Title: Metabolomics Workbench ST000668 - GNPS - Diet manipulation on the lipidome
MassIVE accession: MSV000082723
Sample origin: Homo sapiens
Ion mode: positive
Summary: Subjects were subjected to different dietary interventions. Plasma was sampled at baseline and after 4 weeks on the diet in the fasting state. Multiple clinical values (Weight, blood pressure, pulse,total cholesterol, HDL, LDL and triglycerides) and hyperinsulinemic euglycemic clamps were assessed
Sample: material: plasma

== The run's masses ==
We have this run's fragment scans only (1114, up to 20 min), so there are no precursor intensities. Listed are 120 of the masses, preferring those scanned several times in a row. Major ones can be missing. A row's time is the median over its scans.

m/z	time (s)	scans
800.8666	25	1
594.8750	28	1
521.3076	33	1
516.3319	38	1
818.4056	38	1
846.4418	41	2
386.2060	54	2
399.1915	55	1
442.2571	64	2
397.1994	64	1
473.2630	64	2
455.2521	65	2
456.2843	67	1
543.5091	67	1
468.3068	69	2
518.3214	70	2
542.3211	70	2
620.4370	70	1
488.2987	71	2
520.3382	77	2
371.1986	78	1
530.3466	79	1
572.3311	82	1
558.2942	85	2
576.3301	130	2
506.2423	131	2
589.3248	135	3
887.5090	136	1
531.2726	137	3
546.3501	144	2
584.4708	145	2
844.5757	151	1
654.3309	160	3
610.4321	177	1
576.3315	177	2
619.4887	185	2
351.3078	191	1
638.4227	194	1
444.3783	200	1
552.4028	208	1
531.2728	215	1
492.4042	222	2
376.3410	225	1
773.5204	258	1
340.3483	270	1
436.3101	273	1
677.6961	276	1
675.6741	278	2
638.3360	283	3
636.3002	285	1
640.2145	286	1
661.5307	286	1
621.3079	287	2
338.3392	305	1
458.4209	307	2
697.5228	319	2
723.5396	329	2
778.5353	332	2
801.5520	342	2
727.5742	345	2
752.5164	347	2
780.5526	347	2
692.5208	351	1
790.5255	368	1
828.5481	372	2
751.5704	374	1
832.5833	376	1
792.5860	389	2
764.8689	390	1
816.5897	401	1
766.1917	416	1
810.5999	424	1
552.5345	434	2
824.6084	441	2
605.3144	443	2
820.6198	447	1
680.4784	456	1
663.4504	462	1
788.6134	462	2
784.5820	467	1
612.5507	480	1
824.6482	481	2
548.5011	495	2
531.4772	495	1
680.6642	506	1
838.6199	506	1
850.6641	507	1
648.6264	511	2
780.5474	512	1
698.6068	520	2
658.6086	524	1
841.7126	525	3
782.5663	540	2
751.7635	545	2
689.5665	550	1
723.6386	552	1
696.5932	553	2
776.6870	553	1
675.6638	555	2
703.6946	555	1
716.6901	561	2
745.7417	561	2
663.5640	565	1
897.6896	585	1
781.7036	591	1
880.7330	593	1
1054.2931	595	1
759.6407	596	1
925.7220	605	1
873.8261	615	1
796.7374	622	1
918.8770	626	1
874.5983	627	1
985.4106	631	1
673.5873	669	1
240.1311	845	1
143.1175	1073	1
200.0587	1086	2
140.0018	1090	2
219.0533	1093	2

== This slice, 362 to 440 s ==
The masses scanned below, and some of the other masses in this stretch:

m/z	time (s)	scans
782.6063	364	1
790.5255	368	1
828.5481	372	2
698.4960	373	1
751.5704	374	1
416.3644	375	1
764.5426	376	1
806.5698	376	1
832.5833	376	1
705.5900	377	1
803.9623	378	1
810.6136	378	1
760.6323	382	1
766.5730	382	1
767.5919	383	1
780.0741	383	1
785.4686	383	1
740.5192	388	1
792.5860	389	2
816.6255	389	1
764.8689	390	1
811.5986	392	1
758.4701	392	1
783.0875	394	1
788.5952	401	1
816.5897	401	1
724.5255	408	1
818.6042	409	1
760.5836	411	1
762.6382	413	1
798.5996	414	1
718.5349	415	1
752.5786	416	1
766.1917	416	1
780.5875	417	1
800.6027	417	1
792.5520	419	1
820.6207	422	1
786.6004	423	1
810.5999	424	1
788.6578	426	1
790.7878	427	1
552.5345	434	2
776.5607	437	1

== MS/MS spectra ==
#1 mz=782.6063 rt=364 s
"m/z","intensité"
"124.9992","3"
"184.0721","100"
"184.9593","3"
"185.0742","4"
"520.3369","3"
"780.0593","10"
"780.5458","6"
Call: Ion formula probably C45H85NO7P+. (p = 0.85).
Peak formulas, by exact mass: 184.0721 = C5H15NO4P+

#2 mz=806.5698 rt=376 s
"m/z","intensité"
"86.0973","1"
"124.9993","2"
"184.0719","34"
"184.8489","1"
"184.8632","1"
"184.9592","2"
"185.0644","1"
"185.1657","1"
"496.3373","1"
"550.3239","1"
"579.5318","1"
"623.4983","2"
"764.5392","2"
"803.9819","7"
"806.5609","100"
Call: [M+H]+ of PC 38:6, C46H80NO8P (rule-based lipid annotation).
Peak formulas, by exact mass: 806.5609 = C46H81NO8P+ (precursor); 496.3373 = C24H51NO7P+; 184.0719 = C5H15NO4P+; 124.9993 = C2H6O4P+

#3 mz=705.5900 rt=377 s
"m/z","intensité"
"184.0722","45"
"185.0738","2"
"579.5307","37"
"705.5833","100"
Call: Lipid: SM 34:0;O2 (C39H81N2O6P, [M+H]+).
Peak formulas, by exact mass: 705.5833 = C39H82N2O6P+ (precursor); 184.0722 = C5H15NO4P+

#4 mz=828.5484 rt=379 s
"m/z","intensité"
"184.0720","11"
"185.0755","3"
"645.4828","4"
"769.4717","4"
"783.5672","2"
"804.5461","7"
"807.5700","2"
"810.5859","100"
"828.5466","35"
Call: Elutes with scan 2, and the two masses fit one molecule, C46H80NO8P, as [M+H]+ there and [M+Na]+ here. The ion is then C46H80NNaO8P+.

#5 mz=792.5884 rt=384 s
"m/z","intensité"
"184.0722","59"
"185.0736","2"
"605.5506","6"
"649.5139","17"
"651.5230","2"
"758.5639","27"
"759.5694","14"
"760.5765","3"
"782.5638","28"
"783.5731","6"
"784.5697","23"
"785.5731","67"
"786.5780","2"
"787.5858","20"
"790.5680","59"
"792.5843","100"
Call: Level 3: PC O-38:6 | C46H82NO7P | [M+H]+.
Peak formulas, by exact mass: 792.5843 = C46H83NO7P+ (precursor); 605.5506 = C39H73O4+; 184.0722 = C5H15NO4P+

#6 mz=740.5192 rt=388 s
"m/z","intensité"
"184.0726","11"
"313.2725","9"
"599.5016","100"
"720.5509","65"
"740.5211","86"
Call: The ion is C41H75NO8P+. (p = 0.94).
Peak formulas, by exact mass: 740.5211 = C41H75NO8P+ (precursor); 599.5016 = C39H67O4+; 313.2725 = C19H37O3+; 184.0726 = C5H15NO4P+

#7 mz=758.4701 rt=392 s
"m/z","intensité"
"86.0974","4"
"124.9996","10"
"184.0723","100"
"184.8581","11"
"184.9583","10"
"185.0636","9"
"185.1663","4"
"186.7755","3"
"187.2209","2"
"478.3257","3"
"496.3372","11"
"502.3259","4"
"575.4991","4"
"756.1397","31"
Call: Formula only (level 4): ion C43H69NO8P+; adduct uncertain.
Peak formulas, by exact mass: 502.3259 = C26H49NO6P+; 496.3372 = C24H51NO7P+; 184.0723 = C5H15NO4P+; 124.9996 = C2H6O4P+

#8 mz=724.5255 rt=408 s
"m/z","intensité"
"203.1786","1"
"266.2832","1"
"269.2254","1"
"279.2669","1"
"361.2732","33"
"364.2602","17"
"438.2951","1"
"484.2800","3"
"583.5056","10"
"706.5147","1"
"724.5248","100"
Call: The ion is C41H75NO7P+. (p = 1.00).
Peak formulas, by exact mass: 724.5248 = C41H75NO7P+ (precursor); 583.5056 = C39H67O3+; 484.2800 = C25H43NO6P+; 361.2732 = C23H37O3+; 279.2669 = C19H35O+

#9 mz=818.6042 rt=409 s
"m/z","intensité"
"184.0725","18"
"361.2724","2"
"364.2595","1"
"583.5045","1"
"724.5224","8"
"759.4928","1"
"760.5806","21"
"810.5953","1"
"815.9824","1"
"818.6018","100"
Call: ether phosphatidylcholine; PC O-40:7; C48H84NO7P; [M+H]+.
Peak formulas, by exact mass: 818.6018 = C48H85NO7P+ (precursor); 724.5224 = C41H75NO7P+; 583.5045 = C39H67O3+; 364.2595 = C18H39NO4P+; 361.2724 = C23H37O3+; 184.0725 = C5H15NO4P+

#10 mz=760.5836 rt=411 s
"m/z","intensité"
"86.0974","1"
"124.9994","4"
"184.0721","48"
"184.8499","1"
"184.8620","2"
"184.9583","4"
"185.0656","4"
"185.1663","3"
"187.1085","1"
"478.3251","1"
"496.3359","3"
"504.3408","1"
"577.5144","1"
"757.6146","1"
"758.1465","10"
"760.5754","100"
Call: Lipid: PC 34:1 (C42H82NO8P, [M+H]+).
Peak formulas, by exact mass: 760.5754 = C42H83NO8P+ (precursor); 496.3359 = C24H51NO7P+; 184.0721 = C5H15NO4P+; 124.9994 = C2H6O4P+

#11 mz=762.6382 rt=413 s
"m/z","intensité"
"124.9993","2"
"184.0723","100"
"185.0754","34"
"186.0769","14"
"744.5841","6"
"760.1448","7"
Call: Lipid: PC O-35:0 (C43H88NO7P, [M+H]+).
Peak formulas, by exact mass: 184.0723 = C5H15NO4P+

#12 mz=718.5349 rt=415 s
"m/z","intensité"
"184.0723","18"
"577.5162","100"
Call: The ion is C39H77NO8P+. (p = 0.99). Class: Glycerophospholipids.
Peak formulas, by exact mass: 577.5162 = C37H69O4+; 184.0723 = C5H15NO4P+

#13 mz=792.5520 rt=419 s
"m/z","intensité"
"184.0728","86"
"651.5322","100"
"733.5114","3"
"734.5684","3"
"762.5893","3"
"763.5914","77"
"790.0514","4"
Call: The ion is C45H79NO8P+. (p = 0.90).
Peak formulas, by exact mass: 651.5322 = C43H71O4+; 184.0728 = C5H15NO4P+

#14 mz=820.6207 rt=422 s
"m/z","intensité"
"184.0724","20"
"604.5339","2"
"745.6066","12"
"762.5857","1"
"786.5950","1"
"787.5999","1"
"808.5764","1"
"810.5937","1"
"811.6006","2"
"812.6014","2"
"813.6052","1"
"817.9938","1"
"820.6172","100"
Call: Level 3: PC O-40:6 | C48H86NO7P | [M+H]+.
Peak formulas, by exact mass: 820.6172 = C48H87NO7P+ (precursor); 184.0724 = C5H15NO4P+

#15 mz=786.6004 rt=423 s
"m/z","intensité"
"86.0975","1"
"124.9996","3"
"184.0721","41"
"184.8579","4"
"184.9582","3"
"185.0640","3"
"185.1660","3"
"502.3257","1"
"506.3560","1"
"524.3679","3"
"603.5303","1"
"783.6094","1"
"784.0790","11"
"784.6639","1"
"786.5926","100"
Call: PC 36:2, C44H84NO8P, [M+H]+; phosphatidylcholine by its class-specific fragments.
Peak formulas, by exact mass: 786.5926 = C44H85NO8P+ (precursor); 524.3679 = C26H55NO7P+; 184.0721 = C5H15NO4P+; 124.9996 = C2H6O4P+

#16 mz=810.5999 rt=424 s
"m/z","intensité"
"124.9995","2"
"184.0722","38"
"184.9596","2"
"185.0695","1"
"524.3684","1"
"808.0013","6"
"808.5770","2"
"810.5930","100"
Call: Level 3: PC 38:4 | C46H84NO8P | [M+H]+.
Peak formulas, by exact mass: 810.5930 = C46H85NO8P+ (precursor); 184.0722 = C5H15NO4P+; 124.9995 = C2H6O4P+

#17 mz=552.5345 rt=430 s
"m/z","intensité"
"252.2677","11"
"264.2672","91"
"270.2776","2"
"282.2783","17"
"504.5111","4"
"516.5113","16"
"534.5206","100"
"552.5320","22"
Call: The fragments point to ceramide: Cer 18:1;O2/17:0, C35H69NO3, [M+H]+.
Peak formulas, by exact mass: 552.5320 = C35H70NO3+ (precursor); 534.5206 = C35H68NO2+; 516.5113 = C35H66NO+; 504.5111 = C34H66NO+; 282.2783 = C18H36NO+; 264.2672 = C18H34N+; 252.2677 = C17H34N+

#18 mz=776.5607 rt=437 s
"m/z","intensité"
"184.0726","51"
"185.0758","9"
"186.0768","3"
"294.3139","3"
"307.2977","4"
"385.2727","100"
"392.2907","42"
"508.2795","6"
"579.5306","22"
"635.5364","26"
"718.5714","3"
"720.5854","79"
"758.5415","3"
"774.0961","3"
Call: The ion is C45H79NO7P+. (p = 0.98).
Peak formulas, by exact mass: 579.5306 = C37H71O4+; 508.2795 = C27H43NO6P+; 392.2907 = C20H43NO4P+; 385.2727 = C25H37O3+; 184.0726 = C5H15NO4P+

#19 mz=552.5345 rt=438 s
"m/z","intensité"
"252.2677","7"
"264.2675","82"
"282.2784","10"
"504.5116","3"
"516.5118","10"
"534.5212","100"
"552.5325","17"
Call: [M+H]+ of Cer 18:1;O2/17:0, C35H69NO3 (rule-based lipid annotation).
Peak formulas, by exact mass: 552.5325 = C35H70NO3+ (precursor); 534.5212 = C35H68NO2+; 516.5118 = C35H66NO+; 282.2784 = C18H36NO+; 264.2675 = C18H34N+; 252.2677 = C17H34N+

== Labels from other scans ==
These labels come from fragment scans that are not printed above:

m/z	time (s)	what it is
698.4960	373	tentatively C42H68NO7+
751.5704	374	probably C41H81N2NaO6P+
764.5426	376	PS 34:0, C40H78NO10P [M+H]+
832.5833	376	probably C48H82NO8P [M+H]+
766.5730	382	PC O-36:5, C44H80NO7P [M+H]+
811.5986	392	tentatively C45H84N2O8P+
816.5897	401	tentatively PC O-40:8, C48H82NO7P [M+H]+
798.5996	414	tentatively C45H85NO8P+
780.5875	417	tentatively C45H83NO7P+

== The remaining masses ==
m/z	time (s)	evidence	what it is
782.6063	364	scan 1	tentatively C45H85NO7P+
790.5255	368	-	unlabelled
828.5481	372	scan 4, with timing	probably [M+Na]+ of the molecule that gives 806.5698 (PC 38:6)
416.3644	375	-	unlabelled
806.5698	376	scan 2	PC 38:6, C46H80NO8P [M+H]+
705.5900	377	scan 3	SM 34:0;O2, C39H81N2O6P [M+H]+
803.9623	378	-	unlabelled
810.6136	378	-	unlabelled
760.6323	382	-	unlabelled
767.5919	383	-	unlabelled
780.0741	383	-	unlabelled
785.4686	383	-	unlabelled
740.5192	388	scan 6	C41H75NO8P+
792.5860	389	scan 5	PC O-38:6, C46H82NO7P [M+H]+
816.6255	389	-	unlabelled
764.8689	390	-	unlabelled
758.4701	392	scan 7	C43H69NO8P+
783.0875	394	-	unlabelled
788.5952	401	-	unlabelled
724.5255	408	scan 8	C41H75NO7P+
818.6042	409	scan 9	PC O-40:7, C48H84NO7P [M+H]+
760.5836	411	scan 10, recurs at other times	PC 34:1, C42H82NO8P [M+H]+ (perhaps background, or a peak's tail)
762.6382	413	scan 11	PC O-35:0, C43H88NO7P [M+H]+
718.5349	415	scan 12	C39H77NO8P+
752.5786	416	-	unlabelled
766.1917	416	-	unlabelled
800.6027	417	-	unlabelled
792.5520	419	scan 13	C45H79NO8P+
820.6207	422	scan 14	PC O-40:6, C48H86NO7P [M+H]+
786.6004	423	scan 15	PC 36:2, C44H84NO8P [M+H]+
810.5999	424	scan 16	PC 38:4, C46H84NO8P [M+H]+
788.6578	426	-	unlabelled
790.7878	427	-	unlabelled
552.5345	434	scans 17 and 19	Cer 18:1;O2/17:0, C35H69NO3 [M+H]+
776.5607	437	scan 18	C45H79NO7P+

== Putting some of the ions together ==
- At 376 s, 2 masses probably come from one molecule, PC 38:6 (C46H80NO8P): 806.5698 [M+H]+ and 828.5481 [M+Na]+.